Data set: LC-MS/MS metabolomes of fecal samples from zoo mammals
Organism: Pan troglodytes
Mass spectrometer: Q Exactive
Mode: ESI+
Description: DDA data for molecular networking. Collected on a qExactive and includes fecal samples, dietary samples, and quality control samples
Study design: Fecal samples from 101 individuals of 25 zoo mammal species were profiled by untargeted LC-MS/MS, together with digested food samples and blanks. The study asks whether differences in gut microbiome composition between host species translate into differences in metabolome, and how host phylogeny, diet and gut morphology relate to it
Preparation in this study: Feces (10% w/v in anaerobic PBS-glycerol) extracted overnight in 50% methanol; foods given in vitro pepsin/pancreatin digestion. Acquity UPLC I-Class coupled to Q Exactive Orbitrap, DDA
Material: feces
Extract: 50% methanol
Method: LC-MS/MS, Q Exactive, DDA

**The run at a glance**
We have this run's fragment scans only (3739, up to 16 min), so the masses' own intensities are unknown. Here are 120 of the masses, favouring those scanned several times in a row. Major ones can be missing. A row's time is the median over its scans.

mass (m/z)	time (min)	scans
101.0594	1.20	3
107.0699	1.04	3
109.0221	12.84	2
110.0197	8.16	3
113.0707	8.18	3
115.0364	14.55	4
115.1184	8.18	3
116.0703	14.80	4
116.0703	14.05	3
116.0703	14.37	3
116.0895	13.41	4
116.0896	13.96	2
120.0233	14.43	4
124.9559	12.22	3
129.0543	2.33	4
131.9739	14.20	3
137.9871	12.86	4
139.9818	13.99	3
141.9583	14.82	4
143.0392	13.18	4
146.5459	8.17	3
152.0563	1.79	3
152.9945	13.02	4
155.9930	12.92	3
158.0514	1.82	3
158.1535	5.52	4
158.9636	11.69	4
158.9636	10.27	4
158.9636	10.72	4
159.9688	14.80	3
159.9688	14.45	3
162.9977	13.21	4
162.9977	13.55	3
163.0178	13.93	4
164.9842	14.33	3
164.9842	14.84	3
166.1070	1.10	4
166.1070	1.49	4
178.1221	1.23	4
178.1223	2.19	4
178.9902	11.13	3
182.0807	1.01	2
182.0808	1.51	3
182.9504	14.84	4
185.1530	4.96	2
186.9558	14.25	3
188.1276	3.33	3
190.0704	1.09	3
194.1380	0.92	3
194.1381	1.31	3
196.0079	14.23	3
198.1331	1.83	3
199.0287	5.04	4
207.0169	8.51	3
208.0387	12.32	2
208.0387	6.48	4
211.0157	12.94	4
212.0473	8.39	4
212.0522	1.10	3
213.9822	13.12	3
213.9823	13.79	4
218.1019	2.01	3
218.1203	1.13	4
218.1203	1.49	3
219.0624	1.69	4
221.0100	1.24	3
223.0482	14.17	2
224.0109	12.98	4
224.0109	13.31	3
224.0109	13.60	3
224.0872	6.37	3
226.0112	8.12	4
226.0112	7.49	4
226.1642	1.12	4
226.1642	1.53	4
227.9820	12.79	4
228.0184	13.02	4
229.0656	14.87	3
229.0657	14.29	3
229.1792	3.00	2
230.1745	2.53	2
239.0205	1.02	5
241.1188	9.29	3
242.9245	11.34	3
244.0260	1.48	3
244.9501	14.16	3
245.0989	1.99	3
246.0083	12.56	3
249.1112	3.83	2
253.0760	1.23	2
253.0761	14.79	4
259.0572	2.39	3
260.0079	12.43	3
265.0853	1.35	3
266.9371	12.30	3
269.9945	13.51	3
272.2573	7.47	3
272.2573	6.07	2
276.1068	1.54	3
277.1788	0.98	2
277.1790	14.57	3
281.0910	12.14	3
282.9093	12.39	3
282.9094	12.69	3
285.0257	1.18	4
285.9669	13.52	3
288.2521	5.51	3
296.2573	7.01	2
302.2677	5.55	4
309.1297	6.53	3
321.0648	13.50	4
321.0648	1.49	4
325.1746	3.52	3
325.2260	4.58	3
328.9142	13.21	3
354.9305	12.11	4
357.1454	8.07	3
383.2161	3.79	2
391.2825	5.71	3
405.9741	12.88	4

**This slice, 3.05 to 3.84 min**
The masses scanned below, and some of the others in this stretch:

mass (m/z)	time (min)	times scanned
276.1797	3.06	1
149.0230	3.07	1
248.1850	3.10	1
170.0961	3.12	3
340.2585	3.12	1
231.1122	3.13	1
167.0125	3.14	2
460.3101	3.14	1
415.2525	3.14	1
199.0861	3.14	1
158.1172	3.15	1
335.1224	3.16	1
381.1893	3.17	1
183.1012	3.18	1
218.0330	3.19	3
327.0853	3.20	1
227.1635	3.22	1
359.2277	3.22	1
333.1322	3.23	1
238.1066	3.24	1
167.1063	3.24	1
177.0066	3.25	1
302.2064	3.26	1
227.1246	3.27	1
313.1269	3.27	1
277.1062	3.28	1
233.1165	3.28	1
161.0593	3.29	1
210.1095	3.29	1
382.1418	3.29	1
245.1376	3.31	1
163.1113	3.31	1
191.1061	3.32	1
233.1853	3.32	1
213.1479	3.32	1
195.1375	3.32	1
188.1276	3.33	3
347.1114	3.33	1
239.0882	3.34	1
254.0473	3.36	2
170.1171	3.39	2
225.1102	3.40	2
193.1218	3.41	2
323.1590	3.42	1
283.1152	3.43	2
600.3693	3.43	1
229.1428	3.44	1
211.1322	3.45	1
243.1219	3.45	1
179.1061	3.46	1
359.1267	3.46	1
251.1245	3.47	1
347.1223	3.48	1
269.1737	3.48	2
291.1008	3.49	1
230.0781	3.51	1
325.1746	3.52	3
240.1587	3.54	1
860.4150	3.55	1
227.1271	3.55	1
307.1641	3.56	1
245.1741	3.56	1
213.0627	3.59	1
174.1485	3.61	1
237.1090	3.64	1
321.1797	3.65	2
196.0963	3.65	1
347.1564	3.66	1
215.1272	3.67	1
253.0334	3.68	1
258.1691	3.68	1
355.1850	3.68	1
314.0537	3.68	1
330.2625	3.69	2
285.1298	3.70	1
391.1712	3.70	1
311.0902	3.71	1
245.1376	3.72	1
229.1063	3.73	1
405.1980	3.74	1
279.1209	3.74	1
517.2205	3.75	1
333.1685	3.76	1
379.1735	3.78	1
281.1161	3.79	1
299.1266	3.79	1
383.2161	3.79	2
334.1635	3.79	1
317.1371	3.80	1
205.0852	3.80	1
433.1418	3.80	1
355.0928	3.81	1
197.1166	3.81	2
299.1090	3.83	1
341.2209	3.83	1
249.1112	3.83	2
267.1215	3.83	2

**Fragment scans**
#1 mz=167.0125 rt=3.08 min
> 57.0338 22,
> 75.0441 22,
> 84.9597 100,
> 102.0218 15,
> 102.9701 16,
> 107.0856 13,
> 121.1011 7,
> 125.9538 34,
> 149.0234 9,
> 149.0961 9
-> Reads as inorganic or metal-containing ion. This scan alone may not settle the call. Confidence 0.78.

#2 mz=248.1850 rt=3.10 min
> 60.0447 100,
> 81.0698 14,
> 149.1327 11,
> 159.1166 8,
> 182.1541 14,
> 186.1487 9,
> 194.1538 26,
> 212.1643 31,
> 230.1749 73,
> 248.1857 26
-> Precursor loses H2O to 230.1749, 2 H2O to 212.1643, 3 H2O to 194.1538. Tentatively the lipid SPB 12:1;O4 (C12H25NO4, [M+H]+). Confidence 0.55.

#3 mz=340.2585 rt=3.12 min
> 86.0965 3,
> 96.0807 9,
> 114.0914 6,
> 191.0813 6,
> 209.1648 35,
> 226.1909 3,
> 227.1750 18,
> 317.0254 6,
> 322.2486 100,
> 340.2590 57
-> Precursor loses H2O to 322.2486. Likely O=C1CCCCCNC(=O)CCCCCNC(=O)CCCCCN1 (C18H33N3O3, [M+H]+). Confidence 0.72. Class: Lactams.
Structure candidates for C18H33N3O3 [M+H]+, most likely first: O=C1CCCCCNC(=O)CCCCCNC(=O)CCCCCN1: 0.72; other: 0.28

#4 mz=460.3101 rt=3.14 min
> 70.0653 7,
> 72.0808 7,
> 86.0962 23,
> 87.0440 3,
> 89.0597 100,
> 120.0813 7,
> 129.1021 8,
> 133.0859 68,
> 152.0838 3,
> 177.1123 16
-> Best ion formula, uncertain: C20H46NO10+. Confidence 0.88.

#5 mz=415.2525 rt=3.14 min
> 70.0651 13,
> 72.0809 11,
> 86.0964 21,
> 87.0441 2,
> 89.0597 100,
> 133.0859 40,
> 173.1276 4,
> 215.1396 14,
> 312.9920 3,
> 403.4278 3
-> Small ions: 133.0859 C6H13O3+, 89.0597 C4H9O2+, 86.0964 C5H12N+, 72.0809 C4H10N+, 70.0651 C4H8N+. No formula scored well. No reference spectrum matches.

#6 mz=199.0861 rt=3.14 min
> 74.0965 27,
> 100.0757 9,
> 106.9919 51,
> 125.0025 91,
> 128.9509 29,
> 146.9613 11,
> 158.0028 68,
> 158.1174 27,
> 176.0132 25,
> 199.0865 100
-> Small ions: 74.0965 C4H12N+. No formula scored well. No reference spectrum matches.

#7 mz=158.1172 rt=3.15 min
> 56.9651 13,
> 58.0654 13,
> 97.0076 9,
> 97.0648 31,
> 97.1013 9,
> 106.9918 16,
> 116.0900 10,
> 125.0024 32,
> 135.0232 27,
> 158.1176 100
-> Ion formula C8H16NO2+; adduct and structure open. This scan alone may not settle the call.

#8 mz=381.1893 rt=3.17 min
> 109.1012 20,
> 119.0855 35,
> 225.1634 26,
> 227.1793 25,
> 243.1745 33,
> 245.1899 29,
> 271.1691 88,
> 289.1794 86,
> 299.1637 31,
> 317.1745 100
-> Likely formula C20H28O7 ([M+H]+, ion C20H29O7+). Confidence 0.83.

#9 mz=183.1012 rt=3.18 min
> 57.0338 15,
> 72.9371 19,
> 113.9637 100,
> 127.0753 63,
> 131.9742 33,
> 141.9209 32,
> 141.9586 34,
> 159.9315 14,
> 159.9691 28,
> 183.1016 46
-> Ion formula C10H15O3+; adduct and structure open. This scan alone may not settle the call. Much of the strong signal is not assigned to this ion.

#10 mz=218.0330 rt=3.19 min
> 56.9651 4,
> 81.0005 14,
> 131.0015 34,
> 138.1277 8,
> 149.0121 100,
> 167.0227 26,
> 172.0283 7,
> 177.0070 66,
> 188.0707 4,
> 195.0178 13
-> Reads as metal adduct ion. Confidence 0.84.

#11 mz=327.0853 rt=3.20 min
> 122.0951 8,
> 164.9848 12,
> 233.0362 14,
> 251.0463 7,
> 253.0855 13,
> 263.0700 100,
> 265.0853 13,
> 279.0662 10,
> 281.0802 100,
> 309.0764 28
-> Precursor loses H2O to 309.0764, CH2O2 to 281.0802, CH2O2 + H2O to 263.0700, C2H2O3 to 253.0855. Ranked ion formulas (unconfirmed): C15H17N2NaO3P+, score 0.10. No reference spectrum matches.

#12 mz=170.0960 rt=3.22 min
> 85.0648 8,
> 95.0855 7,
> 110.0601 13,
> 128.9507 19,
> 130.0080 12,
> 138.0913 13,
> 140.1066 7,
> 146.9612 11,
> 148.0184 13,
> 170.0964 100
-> Best ion formula, uncertain: C12H12N+. This scan alone may not settle the call.

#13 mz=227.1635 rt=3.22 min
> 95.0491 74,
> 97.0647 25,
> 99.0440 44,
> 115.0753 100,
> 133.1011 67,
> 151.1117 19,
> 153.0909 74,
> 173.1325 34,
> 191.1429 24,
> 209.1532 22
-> Likely formula C13H22O3 ([M+H]+, ion C13H23O3+). Confidence 0.90.

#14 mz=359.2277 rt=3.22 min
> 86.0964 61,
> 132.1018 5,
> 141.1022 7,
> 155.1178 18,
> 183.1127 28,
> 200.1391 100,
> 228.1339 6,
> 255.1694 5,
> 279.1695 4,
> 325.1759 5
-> Tentatively Asn-Leu-Ile, CCC(C)C(NC(=O)C(CC(C)C)NC(=O)C(N)CC(N)=O)C(=O)O or a related isomer (C16H30N4O5, [M+H]+). Confidence 0.52. Class: Polypeptides.

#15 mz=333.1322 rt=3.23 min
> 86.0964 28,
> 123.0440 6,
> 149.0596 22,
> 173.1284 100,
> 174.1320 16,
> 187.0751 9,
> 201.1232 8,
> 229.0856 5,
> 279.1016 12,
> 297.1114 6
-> Precursor loses 3 H2O to 279.1016. Small ions: 173.1284 C8H17N2O2+, 123.0440 C7H7O2+, 86.0964 C5H12N+. No formula scored well. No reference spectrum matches.

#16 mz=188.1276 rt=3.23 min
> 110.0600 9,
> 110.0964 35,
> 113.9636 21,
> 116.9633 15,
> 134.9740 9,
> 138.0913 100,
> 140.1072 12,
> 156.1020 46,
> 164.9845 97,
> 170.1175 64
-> Precursor loses H2O to 170.1175, CH4O to 156.1020. Likely formula C9H17NO3 ([M+H]+, ion C9H18NO3+). Confidence 0.87.

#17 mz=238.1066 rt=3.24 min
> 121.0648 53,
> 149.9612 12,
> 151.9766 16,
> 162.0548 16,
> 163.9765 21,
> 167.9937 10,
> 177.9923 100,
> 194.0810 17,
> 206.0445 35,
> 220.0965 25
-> Precursor loses H2O to 220.0965. Likely formula C12H15NO4 ([M+H]+, ion C12H16NO4+). Much of the strong signal is not assigned to this ion.

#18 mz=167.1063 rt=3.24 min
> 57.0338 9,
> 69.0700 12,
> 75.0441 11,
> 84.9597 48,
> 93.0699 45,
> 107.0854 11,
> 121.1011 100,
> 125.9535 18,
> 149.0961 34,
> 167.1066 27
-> Ion formula C10H15O2+; adduct and structure open. Confidence 0.99.
Structure candidates for C10H14O2 [M+H]+, most likely first: 3,6-dimethyl-3a,4,7,7a-tetrahydro-3H-1-benzofuran-2-one, CC1=CCC2C(C1)OC(=O)C2C: 0.20; Nepetalactone, CC1=COC(=O)C2C(C)CCC12: 0.04; CC1=CCC2C(C)C(=O)OCC12: 0.03; other: 0.73

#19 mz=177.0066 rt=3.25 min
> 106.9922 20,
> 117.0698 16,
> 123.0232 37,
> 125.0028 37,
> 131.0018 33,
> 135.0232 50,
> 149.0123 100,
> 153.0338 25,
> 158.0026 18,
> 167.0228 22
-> Probably not a sample metabolite as such: calcium adduct ion, CaC5H8NO2Na+. Confidence 0.93.

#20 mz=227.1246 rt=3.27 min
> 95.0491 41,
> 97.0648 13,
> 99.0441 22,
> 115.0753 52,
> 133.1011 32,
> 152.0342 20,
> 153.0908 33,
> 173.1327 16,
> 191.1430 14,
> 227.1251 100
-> Small ions: 115.0753 C6H11O2+. No formula scored well. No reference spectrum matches.

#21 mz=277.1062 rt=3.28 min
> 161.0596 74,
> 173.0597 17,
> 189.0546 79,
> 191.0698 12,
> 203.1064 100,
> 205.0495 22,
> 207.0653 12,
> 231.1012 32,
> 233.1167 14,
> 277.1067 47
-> Likely formula C15H16O5 ([M+H]+, ion C15H17O5+). Confidence 0.73.

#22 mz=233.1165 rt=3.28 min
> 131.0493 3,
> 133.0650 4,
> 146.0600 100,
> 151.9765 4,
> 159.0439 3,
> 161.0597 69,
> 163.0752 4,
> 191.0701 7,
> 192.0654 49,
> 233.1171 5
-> Best ion formula, uncertain: C14H17O3+. Much of the strong signal is not assigned to this ion.

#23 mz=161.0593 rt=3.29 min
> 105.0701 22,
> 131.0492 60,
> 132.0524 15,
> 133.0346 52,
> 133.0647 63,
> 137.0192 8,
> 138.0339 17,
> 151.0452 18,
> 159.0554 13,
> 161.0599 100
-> Precursor loses CO to 133.0647, CH2O to 131.0492. Likely formula C10H8O2 ([M+H]+, ion C10H9O2+). Confidence 0.76.

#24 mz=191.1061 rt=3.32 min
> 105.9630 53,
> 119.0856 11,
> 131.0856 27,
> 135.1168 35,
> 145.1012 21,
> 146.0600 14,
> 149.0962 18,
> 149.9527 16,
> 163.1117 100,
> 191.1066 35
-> Ion formula C12H15O2+; adduct and structure open. Confidence 0.99.

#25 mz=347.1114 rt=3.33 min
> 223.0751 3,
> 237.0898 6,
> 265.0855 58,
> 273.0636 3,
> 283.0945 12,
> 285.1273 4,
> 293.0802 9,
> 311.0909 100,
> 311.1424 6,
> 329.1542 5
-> Likely formula C18H18O7 ([M+H]+, ion C18H19O7+). Confidence 0.92.
Structure candidates for C18H18O7 [M+H]+, most likely first: Icacenone, O=C1CC2C(CC3OC(=O)C4C3C23COC4(O)C(O)C3)c2occc21: 0.10; O=C1OCC(C(O)c2ccc(O)c(O)c2)C1Cc1ccc(O)c(O)c1: 0.06; O=C(O)CCCC1=C(CCCC(=O)O)C(=O)c2c(O)cccc2C1=O: 0.03; other: 0.81

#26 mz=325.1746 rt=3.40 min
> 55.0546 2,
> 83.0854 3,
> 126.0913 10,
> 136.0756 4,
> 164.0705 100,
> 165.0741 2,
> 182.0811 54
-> Best ion formula, uncertain: C16H25N2O5+. This ion alone may not settle the call. Confidence 0.67.

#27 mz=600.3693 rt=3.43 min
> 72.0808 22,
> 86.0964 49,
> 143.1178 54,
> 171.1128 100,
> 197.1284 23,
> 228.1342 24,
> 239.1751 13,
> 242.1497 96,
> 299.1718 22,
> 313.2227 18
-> Likely formula C27H49N7O8 ([M+H]+, ion C27H50N7O8+). Confidence 0.93.

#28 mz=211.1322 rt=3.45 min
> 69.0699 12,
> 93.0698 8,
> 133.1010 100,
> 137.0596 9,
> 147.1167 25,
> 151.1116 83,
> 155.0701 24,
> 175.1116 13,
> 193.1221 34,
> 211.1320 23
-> Neutral formula C12H18O3 ([M+H]+); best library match Jasmonic acid, SMILES CCC=CCC1C(=O)CCC1CC(=O)O. No standard was run, so an isomer is possible.

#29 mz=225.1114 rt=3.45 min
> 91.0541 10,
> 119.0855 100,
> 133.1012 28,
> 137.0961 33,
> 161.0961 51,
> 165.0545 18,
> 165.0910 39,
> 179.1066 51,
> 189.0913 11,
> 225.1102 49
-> Likely formula C12H16O4 ([M+H]+, ion C12H17O4+). Confidence 0.71.

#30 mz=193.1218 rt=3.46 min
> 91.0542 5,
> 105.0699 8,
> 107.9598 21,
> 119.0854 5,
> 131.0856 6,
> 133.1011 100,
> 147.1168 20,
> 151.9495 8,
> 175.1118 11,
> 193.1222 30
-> Appears at about the same time as scan 28, and together they fit one molecule, C12H18O3, as [M+H]+ there and [M+H-H2O]+ here. So this ion is probably C12H17O2+.

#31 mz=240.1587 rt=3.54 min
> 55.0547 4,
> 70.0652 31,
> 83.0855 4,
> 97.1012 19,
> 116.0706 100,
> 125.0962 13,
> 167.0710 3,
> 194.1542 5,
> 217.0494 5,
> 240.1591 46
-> Level 3: related to the [M+H-H2O]+ ion of 3-hydroxylauroyl proline, CCCCCCCCCC(O)CC(=O)N1CCCC1C(=O)O, with -C4H8 (-56.0626 Da). Ion formula C13H22NO3+. The scaffold is a hypothesis.

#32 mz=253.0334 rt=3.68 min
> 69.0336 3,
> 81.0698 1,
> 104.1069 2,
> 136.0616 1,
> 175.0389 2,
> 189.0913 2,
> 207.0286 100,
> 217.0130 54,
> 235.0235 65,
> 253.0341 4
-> Likely formula C11H8O7 ([M+H]+, ion C11H9O7+). Confidence 0.80.

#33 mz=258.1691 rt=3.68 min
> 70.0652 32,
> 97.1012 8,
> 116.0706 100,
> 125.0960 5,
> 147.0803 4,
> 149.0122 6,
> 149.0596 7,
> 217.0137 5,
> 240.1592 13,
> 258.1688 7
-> Likely formula C13H23NO4 ([M+H]+, ion C13H24NO4+). Confidence 0.79.
Structure candidates for C13H23NO4 [M+H]+, most likely first: CCCCCC(O)CC(=O)N1CCCC1C(=O)O (in silico): 0.15; other: 0.85

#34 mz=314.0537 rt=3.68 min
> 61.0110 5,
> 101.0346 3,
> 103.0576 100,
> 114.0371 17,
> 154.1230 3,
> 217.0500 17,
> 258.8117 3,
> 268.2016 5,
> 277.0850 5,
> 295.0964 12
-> No formula scored well. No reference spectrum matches.

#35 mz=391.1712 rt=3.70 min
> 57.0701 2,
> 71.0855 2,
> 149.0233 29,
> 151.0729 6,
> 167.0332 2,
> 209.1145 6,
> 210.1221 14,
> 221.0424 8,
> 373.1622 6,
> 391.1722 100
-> Precursor loses H2O to 373.1622. Best ion formula, uncertain: C19H28NaO7+. Confidence 0.55.

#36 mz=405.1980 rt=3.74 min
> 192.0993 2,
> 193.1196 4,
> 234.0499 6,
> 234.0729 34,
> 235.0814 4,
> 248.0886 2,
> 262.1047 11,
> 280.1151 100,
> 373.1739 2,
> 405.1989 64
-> Best ion formula, uncertain: C19H30N2NaO6+. This ion alone may not settle the call. Confidence 0.57.

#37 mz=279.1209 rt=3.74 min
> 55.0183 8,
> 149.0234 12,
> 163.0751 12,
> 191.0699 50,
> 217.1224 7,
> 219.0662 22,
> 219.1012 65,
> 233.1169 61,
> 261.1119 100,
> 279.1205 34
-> Likely formula C15H18O5 ([M+H]+, ion C15H19O5+). Confidence 0.93.

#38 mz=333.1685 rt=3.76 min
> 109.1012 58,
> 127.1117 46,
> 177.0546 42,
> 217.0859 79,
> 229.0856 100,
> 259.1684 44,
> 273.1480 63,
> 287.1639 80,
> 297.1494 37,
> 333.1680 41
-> Ion formula C19H25O5+; adduct and structure open. Confidence 0.99.

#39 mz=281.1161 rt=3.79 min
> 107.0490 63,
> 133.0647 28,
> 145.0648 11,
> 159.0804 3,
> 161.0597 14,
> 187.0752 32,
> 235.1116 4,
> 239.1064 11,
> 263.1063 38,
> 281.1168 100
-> Ion formula C18H17O3+; adduct and structure open. Confidence 1.00.

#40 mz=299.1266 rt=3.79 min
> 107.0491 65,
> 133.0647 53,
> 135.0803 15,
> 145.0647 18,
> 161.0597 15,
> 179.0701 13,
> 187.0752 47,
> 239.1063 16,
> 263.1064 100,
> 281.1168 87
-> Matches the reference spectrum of Enterolactone. Formula C18H18O4, ion [M+H]+, structure O=C1OCC(Cc2cccc(O)c2)C1Cc1cccc(O)c1. Regioisomers cannot be ruled out by MS2. Class: Lignans, neolignans and related compounds / Furanoid lignans.

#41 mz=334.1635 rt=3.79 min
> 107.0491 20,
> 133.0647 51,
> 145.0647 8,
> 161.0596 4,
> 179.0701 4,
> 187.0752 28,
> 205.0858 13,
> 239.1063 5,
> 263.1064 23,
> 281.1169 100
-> Ion formula C18H24NO5+; adduct and structure open. Confidence 1.00.

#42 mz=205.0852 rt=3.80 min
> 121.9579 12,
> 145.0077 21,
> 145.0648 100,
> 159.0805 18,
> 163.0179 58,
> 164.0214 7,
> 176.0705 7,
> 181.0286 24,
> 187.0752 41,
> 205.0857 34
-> Ion formula C12H13O3+; adduct and structure open. Confidence 0.99.

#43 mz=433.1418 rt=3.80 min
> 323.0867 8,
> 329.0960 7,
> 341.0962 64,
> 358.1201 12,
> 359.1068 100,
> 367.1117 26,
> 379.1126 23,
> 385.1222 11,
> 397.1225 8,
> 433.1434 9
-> The ion is best explained as C29H21O4+.

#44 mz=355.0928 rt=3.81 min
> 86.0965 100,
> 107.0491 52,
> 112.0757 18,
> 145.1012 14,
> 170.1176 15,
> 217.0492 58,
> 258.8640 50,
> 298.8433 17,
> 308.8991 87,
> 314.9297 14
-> Small ions: 145.1012 C11H13+, 112.0757 C6H10NO+, 107.0491 C7H7O+, 86.0965 C5H12N+. No formula scored well. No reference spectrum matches.

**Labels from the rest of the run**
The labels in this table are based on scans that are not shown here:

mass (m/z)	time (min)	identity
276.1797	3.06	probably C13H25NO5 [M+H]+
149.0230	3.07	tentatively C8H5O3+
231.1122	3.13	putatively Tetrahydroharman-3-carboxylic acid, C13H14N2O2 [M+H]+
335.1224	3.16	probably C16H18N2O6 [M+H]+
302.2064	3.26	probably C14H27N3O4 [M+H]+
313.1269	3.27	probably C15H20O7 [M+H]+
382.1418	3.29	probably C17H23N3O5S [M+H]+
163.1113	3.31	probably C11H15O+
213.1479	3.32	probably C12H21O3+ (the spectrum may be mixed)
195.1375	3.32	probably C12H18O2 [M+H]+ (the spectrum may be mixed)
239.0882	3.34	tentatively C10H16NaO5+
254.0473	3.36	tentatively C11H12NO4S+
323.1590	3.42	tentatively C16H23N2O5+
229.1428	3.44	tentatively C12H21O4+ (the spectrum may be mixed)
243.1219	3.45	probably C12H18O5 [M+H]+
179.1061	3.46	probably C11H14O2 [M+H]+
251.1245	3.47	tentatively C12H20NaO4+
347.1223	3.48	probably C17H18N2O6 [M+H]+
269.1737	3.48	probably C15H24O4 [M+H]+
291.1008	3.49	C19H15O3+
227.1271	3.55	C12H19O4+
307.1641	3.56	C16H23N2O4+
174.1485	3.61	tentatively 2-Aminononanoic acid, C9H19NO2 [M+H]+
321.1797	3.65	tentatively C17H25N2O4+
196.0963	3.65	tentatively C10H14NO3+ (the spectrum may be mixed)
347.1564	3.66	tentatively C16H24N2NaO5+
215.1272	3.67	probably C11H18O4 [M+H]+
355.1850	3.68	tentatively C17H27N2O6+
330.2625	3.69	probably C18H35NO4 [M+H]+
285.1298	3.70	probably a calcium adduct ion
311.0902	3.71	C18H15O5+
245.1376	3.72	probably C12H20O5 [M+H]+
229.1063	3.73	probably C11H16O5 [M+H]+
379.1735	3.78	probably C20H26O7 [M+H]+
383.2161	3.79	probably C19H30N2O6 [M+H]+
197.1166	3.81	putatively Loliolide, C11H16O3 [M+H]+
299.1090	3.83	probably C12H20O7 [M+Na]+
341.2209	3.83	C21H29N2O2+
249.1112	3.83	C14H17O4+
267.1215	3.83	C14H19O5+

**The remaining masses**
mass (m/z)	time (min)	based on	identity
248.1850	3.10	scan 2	tentatively SPB 12:1;O4, C12H25NO4 [M+H]+
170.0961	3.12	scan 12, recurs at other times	tentatively C12H12N+ (perhaps background, or a peak's tail)
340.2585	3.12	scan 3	likely O=C1CCCCCNC(=O)CCCCCNC(=O)CCCCCN1, C18H33N3O3 [M+H]+, usually a lab contaminant
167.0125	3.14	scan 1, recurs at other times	probably an inorganic or metal-containing ion (perhaps background, or a peak's tail)
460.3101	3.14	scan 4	tentatively C20H46NO10+, in a PEG-type series, so probably a contaminant
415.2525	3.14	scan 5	unassigned
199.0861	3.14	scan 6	unassigned
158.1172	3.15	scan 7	probably C8H16NO2+
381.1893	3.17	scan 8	probably C20H28O7 [M+H]+
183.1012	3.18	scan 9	probably C10H15O3+ (the spectrum may be mixed)
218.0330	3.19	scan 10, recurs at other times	probably a metal adduct ion (perhaps background, or a peak's tail)
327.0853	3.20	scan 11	unassigned
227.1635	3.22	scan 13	probably C13H22O3 [M+H]+
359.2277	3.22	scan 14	tentatively Asn-Leu-Ile or an isomer, C16H30N4O5 [M+H]+
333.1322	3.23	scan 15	unassigned
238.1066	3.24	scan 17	probably C12H15NO4 [M+H]+ (the spectrum may be mixed)
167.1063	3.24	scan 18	C10H15O2+
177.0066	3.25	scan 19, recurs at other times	probably a calcium adduct ion (perhaps background, or a peak's tail)
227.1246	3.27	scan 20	unassigned
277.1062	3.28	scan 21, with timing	probably [M+H-2H2O]+ of the molecule that gives 313.1269 (C15H20O7)
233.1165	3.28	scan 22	tentatively C14H17O3+ (the spectrum may be mixed)
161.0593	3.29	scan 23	probably C10H8O2 [M+H]+
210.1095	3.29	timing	probably [M+Na]+ of the molecule that gives 188.1276 (C9H17NO3)
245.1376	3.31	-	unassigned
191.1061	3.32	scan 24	C12H15O2+
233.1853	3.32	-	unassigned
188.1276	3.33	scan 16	probably C9H17NO3 [M+H]+
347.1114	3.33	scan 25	probably C18H18O7 [M+H]+
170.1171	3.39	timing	probably [M+H-H2O]+ of the molecule that gives 188.1276 (C9H17NO3)
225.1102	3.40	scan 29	probably C12H16O4 [M+H]+
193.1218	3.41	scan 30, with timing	probably [M+H-H2O]+ of the molecule that gives 211.1322 (putatively Jasmonic acid)
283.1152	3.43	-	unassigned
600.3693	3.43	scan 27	probably C27H49N7O8 [M+H]+
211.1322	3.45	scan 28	putatively Jasmonic acid, C12H18O3 [M+H]+
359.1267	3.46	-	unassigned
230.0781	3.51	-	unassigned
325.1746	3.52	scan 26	tentatively C16H25N2O5+
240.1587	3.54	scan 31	C13H22NO3+
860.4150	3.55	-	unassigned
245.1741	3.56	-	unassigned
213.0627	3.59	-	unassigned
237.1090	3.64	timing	probably [M+Na]+ of the molecule that gives 215.1272 (C11H18O4)
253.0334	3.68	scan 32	probably C11H8O7 [M+H]+
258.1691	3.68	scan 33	probably C13H23NO4 [M+H]+
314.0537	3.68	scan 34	unassigned
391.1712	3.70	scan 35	tentatively C19H28NaO7+
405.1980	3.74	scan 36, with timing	probably [M+Na]+ of the molecule that gives 383.2161 (C19H30N2O6)
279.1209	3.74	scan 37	probably C15H18O5 [M+H]+
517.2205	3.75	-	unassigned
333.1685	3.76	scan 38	C19H25O5+
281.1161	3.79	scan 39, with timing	probably [M+H-H2O]+ of the molecule that gives 299.1266 (putatively Enterolactone)
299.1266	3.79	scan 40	putatively Enterolactone, C18H18O4 [M+H]+
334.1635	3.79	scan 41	C18H24NO5+
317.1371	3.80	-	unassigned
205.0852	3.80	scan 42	C12H13O3+
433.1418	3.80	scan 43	C29H21O4+
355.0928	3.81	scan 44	unassigned

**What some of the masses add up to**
- At 3.27 min, 2 masses probably come from one molecule, C15H20O7: 313.1269 [M+H]+ and 277.1062 [M+H-2H2O]+.
- At 3.33 min, 3 masses probably come from one molecule, C9H17NO3: 188.1276 [M+H]+, 210.1095 [M+Na]+ and 170.1171 [M+H-H2O]+.
- At 3.45 min, 2 masses probably come from one molecule, putatively Jasmonic acid (C12H18O3): 211.1322 [M+H]+ and 193.1218 [M+H-H2O]+.
- At 3.67 min, 2 masses probably come from one molecule, C11H18O4: 215.1272 [M+H]+ and 237.1090 [M+Na]+.
- At 3.79 min, 2 masses probably come from one molecule, putatively Enterolactone (C18H18O4): 299.1266 [M+H]+ and 281.1161 [M+H-H2O]+.
- At 3.79 min, 2 masses probably come from one molecule, C19H30N2O6: 383.2161 [M+H]+ and 405.1980 [M+Na]+.